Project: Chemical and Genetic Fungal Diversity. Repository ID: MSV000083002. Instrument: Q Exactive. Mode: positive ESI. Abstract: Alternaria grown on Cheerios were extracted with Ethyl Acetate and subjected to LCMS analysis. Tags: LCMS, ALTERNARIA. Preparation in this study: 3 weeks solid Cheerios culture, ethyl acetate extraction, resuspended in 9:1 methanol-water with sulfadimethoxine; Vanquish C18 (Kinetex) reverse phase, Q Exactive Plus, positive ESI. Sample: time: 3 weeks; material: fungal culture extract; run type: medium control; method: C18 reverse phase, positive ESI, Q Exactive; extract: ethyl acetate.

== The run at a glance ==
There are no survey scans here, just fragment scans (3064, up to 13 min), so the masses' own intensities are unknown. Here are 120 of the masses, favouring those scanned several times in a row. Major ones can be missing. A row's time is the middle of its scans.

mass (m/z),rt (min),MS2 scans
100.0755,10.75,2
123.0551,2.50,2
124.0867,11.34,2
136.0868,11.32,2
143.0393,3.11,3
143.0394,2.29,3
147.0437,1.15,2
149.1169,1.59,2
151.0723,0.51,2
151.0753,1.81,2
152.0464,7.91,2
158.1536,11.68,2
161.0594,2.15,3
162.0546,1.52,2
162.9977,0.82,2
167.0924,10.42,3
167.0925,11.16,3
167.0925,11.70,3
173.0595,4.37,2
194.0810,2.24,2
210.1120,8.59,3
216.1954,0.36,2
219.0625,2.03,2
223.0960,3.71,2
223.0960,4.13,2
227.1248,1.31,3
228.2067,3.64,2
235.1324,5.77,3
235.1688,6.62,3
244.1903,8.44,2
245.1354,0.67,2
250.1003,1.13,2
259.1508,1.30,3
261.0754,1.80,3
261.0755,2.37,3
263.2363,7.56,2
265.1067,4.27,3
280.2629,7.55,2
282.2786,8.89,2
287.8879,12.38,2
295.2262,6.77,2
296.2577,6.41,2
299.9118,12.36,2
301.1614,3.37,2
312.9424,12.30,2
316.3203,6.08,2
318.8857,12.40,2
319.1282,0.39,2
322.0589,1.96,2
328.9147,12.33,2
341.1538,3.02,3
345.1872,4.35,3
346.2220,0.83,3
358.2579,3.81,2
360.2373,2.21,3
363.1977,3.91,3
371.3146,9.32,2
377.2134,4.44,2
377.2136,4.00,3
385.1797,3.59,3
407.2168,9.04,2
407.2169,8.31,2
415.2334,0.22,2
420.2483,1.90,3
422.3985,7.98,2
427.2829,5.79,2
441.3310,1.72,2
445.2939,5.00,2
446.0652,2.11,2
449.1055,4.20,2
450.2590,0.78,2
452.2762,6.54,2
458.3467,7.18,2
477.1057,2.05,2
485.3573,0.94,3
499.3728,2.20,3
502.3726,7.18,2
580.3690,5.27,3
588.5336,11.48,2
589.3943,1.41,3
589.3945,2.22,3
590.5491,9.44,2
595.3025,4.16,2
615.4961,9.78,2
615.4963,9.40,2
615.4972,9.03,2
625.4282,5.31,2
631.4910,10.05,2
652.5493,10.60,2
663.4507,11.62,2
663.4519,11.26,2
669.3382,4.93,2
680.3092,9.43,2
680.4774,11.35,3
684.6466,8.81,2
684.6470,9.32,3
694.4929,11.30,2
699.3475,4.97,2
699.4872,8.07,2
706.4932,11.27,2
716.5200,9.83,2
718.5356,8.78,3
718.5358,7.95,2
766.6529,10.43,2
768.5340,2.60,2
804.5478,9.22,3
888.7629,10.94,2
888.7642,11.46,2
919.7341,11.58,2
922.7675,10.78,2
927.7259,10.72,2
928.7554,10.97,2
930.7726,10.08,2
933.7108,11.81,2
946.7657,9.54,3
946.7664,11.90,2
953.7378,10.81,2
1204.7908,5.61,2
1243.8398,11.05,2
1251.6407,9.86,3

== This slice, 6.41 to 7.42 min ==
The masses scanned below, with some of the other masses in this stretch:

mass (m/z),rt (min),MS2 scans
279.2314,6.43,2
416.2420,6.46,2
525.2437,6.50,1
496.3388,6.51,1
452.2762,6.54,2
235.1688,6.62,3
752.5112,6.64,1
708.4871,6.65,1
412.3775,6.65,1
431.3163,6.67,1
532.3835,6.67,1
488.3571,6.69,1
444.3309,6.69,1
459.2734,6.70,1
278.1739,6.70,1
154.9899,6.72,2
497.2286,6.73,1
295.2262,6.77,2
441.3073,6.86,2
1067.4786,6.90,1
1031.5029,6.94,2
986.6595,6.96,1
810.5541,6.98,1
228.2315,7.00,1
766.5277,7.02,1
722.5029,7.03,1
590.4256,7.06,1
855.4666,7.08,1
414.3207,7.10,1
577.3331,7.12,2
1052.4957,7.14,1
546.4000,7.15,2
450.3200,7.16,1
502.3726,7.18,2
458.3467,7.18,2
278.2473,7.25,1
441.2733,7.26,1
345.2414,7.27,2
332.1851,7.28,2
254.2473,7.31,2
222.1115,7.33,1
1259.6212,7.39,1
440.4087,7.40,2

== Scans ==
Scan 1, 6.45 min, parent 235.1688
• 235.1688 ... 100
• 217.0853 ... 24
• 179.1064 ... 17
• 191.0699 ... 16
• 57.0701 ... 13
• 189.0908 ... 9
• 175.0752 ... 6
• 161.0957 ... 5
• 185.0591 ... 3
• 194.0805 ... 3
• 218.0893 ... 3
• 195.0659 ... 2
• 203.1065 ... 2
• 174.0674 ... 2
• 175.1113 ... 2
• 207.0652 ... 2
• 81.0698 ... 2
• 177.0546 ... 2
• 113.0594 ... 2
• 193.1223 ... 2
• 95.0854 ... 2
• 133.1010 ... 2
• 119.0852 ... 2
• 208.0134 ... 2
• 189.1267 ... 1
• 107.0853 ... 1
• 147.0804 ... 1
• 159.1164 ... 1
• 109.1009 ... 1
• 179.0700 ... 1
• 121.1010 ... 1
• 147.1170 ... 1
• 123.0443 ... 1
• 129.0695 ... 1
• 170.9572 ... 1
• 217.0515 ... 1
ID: Losses from the precursor: C4H8 to 179.1064. Likely formula C15H22O2 ([M+H]+, ion C15H23O2+).

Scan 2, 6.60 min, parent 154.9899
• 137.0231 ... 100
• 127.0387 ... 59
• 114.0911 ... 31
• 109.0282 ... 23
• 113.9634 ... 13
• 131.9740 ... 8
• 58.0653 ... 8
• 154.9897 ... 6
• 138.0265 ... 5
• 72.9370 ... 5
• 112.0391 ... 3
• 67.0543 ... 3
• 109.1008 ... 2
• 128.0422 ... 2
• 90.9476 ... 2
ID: Probably not a sample metabolite as such: iron adduct ion, FeC4H7N2O+. This scan alone may not settle the call.

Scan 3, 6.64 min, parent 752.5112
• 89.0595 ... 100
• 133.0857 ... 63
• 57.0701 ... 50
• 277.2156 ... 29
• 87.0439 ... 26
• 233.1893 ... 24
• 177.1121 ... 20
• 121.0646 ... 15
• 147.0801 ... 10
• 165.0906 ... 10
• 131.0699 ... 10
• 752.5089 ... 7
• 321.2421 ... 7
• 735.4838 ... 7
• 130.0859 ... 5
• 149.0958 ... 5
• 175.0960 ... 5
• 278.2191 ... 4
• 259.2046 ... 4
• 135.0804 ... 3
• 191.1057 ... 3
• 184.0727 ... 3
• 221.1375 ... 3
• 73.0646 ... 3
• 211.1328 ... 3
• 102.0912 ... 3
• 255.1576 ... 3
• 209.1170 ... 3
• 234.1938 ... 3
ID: [M+NH4]+ of C38H70O13, probably CC(C)(C)CC(C)(C)c1ccc(OCCOCCOCCOCCOCCOCCOCCOCCOCCOCCOCCOCCO)cc1. Likely class: Benzene and substituted derivatives.
Candidates for C38H70O13 [M+NH4]+, with the chance of each:
- CC(C)(C)CC(C)(C)c1ccc(OCCOCCOCCOCCOCCOCCOCCOCCOCCOCCOCCOCCO)cc1: 74%
- CCCCCCCCc1ccc(OCCOCCOCCOCCOCCOCCOCCOCCOCCOCCOCCOCCO)cc1: 4%
- something else: 22%

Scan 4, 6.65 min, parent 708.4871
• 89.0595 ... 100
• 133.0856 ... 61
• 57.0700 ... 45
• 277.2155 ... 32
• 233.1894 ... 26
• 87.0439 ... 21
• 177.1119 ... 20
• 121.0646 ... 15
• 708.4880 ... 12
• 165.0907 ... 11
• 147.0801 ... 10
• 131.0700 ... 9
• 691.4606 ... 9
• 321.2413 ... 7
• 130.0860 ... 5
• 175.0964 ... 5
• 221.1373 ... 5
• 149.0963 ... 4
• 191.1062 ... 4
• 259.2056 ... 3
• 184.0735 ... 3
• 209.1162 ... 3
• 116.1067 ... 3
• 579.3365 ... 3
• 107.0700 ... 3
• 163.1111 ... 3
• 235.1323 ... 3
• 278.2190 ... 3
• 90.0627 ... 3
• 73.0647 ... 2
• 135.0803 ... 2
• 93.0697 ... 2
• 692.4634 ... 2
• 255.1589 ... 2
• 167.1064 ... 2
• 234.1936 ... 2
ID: [M+NH4]+ of C36H66O12, probably Octoxynol-11, CC(C)(C)CC(C)(C)c1ccc(OCCOCCOCCOCCOCCOCCOCCOCCOCCOCCOCCO)cc1. Likely class: Benzene and substituted derivatives.
Candidates for C36H66O12 [M+NH4]+, with the chance of each:
- Octoxynol-11, CC(C)(C)CC(C)(C)c1ccc(OCCOCCOCCOCCOCCOCCOCCOCCOCCOCCOCCO)cc1: 75%
- CCCCCCCCc1ccc(OCCOCCOCCOCCOCCOCCOCCOCCOCCOCCOCCO)cc1: 3%
- something else: 22%

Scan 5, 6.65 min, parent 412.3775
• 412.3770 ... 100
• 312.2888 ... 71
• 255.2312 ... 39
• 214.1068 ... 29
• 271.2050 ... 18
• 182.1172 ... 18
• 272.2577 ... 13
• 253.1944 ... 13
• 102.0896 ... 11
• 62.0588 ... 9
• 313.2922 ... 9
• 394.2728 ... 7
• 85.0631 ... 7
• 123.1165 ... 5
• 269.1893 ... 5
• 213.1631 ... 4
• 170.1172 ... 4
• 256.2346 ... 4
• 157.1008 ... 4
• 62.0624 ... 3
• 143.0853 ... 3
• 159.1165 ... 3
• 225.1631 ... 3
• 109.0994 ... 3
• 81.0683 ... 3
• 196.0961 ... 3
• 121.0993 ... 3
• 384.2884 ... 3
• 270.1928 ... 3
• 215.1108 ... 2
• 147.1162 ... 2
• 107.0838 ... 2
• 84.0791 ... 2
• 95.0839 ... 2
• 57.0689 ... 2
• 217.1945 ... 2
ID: Tentative composition C25H50NO3+.
Candidates for C25H49NO3 [M+H]+, with the chance of each:
- CCCCCCCCCCCCCC(=O)OCCN1C(C)(C)CC(O)CC1(C)C (in silico): 15%
- something else: 85%

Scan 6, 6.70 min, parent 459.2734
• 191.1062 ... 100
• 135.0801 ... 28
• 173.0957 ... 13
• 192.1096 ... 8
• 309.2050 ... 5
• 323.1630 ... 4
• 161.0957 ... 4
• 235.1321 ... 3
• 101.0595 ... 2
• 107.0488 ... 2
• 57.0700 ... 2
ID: Peaks explained: 309.2050 C18H29O4+, 191.1062 C12H15O2+, 173.0957 C12H13O+, 135.0801 C9H11O+. [M+H]+ of C27H38O6, probably CCCCOCCOCC(O)COc1ccc(C(C)(C)c2ccc(OCC3CO3)cc2)cc1. Likely class: Benzene and substituted derivatives.
Candidates for C27H38O6 [M+H]+, with the chance of each:
- CCCCOCCOCC(O)COc1ccc(C(C)(C)c2ccc(OCC3CO3)cc2)cc1: 71%
- something else: 29%

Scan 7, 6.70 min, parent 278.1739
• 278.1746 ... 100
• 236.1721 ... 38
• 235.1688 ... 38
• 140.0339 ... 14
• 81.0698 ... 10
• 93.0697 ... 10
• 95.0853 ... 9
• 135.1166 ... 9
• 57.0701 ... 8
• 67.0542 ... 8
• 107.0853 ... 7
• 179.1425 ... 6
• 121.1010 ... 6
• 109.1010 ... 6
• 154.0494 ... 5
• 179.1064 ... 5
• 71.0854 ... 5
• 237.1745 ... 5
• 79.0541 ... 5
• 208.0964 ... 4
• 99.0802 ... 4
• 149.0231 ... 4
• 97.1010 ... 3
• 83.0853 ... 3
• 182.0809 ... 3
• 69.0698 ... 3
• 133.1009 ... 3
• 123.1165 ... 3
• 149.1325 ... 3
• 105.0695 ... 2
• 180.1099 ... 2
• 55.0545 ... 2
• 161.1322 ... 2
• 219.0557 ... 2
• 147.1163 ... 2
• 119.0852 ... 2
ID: Losses from the precursor: HNCO to 235.1688. Fragments: 235.1688 C15H23O2+, 140.0339 C6H6NO3+. Likely formula C16H23NO3 ([M+H]+, ion C16H24NO3+).
Candidates for C16H23NO3 [M+H]+, with the chance of each:
- Cordypyridone B, C=CC1(C)CC(C)CC(C)C1c1c(O)ccn(O)c1=O: 17%
- CC1CC(C)C2c3c(ccn(O)c3=O)OC(C)C2(C)C1: 8%
- Asperpyridone A, COn1ccc2c(c1=O)C1C(C)CC(C)CC1C(C)O2: 4%
- Hypocrellutin A, CC1CC(C)C2c3c(ccn(O)c3=O)OC(C)(C1)C2C: 4%
- Methyl pyridoxatin, C=CC1CC(C)CC(C)C1c1c(O)ccn(OC)c1=O: 3%
- something else: 64%

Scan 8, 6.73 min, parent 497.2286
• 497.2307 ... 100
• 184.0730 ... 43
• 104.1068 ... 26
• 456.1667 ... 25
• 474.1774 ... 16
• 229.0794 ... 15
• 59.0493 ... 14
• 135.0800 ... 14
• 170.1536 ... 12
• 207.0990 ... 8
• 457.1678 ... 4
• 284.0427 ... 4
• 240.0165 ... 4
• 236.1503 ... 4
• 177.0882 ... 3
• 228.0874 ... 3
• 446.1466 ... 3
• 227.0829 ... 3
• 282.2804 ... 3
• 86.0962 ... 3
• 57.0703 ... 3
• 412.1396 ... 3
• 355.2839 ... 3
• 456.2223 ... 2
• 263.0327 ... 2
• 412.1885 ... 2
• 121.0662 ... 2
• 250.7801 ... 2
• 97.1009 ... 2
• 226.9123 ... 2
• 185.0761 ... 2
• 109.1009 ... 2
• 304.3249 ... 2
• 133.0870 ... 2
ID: Appears at about the same time as scan 6, and together they fit one molecule, C27H38O6, as [M+H]+ there and [M+K]+ here. Going by this scan only: Small ions: 170.1536 C10H20NO+, 135.0800 C9H11O+, 104.1068 C5H14NO+, 86.0962 C5H12N+, 59.0493 C3H7O+.

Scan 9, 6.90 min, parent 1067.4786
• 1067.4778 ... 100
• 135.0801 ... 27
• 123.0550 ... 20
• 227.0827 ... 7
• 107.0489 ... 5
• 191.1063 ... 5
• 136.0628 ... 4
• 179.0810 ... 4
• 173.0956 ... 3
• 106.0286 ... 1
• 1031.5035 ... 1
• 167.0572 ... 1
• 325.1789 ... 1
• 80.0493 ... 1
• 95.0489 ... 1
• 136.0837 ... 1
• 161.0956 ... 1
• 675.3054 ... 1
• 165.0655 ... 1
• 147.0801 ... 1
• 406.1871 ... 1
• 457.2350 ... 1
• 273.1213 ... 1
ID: Small ions: 135.0801 C9H11O+, 123.0550 C6H7N2O+, 107.0489 C7H7O+.

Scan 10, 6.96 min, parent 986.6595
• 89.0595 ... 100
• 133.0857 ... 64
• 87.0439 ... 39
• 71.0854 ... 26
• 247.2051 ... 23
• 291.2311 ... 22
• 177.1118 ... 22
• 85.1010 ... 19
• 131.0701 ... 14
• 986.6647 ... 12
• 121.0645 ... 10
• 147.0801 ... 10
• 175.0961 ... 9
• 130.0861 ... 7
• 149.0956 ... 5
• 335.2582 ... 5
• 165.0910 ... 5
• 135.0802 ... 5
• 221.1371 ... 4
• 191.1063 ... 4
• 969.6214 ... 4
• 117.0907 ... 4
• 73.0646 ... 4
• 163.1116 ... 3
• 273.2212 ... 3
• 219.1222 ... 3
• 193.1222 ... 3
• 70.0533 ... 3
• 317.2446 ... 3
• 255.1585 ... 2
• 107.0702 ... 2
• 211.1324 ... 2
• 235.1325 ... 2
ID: [M+NH4]+ of C49H92O18; best candidate, uncertain: CCCCCCCCCc1ccc(OCCOCCOCCOCCOCCOCCOCCOCCOCCOCCOCCOCCOCCOCCOCCOCCOCCO)cc1.
Candidates for C49H92O18 [M+NH4]+, with the chance of each:
- CCCCCCCCCc1ccc(OCCOCCOCCOCCOCCOCCOCCOCCOCCOCCOCCOCCOCCOCCOCCOCCOCCO)cc1: 60%
- something else: 40%

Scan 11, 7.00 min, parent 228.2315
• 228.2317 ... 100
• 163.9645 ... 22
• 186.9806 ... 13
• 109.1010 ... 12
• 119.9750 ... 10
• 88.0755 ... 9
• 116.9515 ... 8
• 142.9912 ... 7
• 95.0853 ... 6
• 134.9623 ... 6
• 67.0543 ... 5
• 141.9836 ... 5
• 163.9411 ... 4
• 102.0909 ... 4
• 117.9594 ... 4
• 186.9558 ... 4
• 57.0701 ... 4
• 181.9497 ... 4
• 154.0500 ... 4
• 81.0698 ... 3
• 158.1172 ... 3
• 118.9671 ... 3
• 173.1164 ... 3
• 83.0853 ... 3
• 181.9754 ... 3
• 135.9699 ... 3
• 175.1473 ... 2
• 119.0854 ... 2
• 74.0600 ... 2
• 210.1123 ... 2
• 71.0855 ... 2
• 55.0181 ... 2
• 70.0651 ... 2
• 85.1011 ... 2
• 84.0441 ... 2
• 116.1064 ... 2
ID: Tentative composition C14H30NO+.

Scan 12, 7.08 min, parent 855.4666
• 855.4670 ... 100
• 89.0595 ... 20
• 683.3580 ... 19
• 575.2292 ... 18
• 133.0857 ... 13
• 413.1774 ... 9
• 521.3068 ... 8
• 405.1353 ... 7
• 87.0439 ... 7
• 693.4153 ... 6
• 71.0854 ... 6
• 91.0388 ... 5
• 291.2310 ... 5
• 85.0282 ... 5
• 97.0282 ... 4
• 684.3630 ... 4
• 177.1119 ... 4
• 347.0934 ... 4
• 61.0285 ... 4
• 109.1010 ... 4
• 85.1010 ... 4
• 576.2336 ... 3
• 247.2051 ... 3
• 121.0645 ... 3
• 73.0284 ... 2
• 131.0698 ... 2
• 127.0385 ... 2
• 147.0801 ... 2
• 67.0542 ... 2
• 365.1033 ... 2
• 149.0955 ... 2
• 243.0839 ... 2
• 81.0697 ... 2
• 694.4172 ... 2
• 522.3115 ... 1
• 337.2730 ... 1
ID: Losses from the precursor: C6H10O5 to 693.4153. Tentative composition C42H72NaO16+. This scan alone may not settle the call.

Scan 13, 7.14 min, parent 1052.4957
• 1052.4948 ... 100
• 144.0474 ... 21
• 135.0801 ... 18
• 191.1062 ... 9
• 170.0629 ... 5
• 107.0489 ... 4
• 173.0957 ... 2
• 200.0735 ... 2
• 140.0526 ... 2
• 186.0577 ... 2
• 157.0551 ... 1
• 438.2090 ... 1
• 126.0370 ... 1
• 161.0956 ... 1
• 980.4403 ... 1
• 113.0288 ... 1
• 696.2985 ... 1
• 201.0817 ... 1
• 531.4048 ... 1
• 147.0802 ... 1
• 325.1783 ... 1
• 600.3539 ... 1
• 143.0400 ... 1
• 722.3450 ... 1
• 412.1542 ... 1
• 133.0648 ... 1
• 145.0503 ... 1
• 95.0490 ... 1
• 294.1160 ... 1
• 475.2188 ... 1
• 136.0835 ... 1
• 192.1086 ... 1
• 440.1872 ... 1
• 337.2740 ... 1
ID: Small ions: 135.0801 C9H11O+, 107.0489 C7H7O+.

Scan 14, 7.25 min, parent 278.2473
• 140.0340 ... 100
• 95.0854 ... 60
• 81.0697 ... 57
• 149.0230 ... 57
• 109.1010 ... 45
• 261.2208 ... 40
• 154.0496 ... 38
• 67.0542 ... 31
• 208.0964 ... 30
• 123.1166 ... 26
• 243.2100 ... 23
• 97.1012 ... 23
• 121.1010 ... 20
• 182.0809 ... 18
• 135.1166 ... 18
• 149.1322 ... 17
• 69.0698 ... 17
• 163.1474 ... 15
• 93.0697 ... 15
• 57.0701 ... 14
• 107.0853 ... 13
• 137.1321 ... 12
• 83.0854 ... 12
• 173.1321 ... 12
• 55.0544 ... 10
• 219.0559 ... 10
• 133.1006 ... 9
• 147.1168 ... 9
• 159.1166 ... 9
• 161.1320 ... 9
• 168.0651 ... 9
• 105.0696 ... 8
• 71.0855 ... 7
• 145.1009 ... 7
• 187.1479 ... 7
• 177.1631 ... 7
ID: Losses from the precursor: NH3 to 261.2208, H2O + NH3 to 243.2100. Tentative composition C18H32NO+.

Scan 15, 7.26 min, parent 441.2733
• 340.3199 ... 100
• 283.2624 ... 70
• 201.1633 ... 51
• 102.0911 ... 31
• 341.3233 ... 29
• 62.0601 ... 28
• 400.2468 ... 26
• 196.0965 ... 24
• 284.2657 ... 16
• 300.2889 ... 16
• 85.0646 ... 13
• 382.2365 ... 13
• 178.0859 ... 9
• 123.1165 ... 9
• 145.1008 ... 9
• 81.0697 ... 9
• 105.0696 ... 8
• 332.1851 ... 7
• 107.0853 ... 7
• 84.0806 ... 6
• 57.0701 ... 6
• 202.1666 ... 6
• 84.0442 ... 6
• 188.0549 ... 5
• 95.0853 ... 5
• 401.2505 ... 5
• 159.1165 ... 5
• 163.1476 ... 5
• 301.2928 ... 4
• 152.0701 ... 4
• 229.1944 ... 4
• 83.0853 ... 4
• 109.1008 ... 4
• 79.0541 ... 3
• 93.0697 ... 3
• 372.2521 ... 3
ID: Tentative composition C26H37N2O4+. Another ion of the same compound would help confirm this.

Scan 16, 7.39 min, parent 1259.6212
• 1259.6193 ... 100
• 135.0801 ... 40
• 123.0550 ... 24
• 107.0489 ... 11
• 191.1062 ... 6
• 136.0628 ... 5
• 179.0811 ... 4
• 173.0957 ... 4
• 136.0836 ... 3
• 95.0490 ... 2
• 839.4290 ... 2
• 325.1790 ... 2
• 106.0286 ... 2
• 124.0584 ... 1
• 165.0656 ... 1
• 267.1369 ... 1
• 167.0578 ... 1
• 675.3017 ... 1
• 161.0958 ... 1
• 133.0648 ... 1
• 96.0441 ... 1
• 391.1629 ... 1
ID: Small ions: 135.0801 C9H11O+, 123.0550 C6H7N2O+, 107.0489 C7H7O+.

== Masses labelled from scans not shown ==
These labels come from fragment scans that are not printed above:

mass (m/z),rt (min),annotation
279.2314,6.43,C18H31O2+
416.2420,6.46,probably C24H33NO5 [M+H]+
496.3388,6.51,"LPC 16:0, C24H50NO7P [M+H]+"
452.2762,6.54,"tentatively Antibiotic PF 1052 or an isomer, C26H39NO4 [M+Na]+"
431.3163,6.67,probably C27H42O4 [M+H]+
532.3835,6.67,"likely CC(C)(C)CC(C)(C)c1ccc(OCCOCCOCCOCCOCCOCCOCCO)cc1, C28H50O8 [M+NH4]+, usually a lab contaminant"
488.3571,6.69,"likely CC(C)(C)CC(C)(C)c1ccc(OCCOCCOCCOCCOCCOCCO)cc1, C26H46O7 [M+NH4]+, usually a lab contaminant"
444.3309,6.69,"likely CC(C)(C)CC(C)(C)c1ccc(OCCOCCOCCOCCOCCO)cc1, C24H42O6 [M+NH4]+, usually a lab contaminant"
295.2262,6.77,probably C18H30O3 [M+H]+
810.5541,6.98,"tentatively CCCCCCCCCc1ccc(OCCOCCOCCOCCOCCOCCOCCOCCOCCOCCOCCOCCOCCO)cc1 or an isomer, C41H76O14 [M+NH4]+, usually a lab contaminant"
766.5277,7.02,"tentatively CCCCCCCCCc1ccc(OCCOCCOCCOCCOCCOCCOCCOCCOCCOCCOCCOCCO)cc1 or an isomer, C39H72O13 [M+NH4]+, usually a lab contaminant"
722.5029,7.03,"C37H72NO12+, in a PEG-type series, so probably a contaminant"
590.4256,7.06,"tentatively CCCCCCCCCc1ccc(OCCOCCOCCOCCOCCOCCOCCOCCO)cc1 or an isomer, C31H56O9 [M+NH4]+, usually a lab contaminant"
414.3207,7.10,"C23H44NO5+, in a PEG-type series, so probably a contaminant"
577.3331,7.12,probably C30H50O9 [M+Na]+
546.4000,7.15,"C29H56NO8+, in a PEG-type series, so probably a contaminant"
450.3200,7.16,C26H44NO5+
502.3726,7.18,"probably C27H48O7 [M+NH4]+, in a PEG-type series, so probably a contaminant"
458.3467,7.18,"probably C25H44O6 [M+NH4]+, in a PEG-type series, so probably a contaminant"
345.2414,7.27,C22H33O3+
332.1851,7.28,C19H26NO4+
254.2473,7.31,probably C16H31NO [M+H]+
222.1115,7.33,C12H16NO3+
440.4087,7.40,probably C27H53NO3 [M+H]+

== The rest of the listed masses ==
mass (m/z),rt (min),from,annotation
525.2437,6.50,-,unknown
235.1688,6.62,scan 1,probably C15H22O2 [M+H]+
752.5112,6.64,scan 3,"likely CC(C)(C)CC(C)(C)c1ccc(OCCOCCOCCOCCOCCOCCOCCOCCOCCOCCOCCOCCO)cc1, C38H70O13 [M+NH4]+, usually a lab contaminant"
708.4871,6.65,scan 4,"likely Octoxynol-11, C36H66O12 [M+NH4]+, usually a lab contaminant"
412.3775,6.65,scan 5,tentatively C25H50NO3+
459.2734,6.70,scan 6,"likely CCCCOCCOCC(O)COc1ccc(C(C)(C)c2ccc(OCC3CO3)cc2)cc1, C27H38O6 [M+H]+, usually a lab contaminant"
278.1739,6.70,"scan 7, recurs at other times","probably C16H23NO3 [M+H]+ (perhaps background, or a peak's tail)"
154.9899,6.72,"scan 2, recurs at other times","probably an iron adduct ion (perhaps background, or a peak's tail)"
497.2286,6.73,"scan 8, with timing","probably [M+K]+ of the molecule that gives 459.2734 (C27H38O6), usually a lab contaminant"
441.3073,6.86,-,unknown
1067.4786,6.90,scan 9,unknown
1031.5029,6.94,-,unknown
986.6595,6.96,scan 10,"tentatively CCCCCCCCCc1ccc(OCCOCCOCCOCCOCCOCCOCCOCCOCCOCCOCCOCCOCCOCCOCCOCCOCCO)cc1, C49H92O18 [M+NH4]+, usually a lab contaminant"
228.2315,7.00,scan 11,tentatively C14H30NO+
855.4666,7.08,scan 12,tentatively C42H72NaO16+
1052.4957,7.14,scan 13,unknown
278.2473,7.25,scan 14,tentatively C18H32NO+
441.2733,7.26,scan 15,tentatively C26H37N2O4+
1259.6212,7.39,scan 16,unknown

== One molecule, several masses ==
- At 6.70 min, 2 masses probably come from one molecule, likely CCCCOCCOCC(O)COc1ccc(C(C)(C)c2ccc(OCC3CO3)cc2)cc1 (C27H38O6), usually a lab contaminant: 459.2734 [M+H]+ and 497.2286 [M+K]+.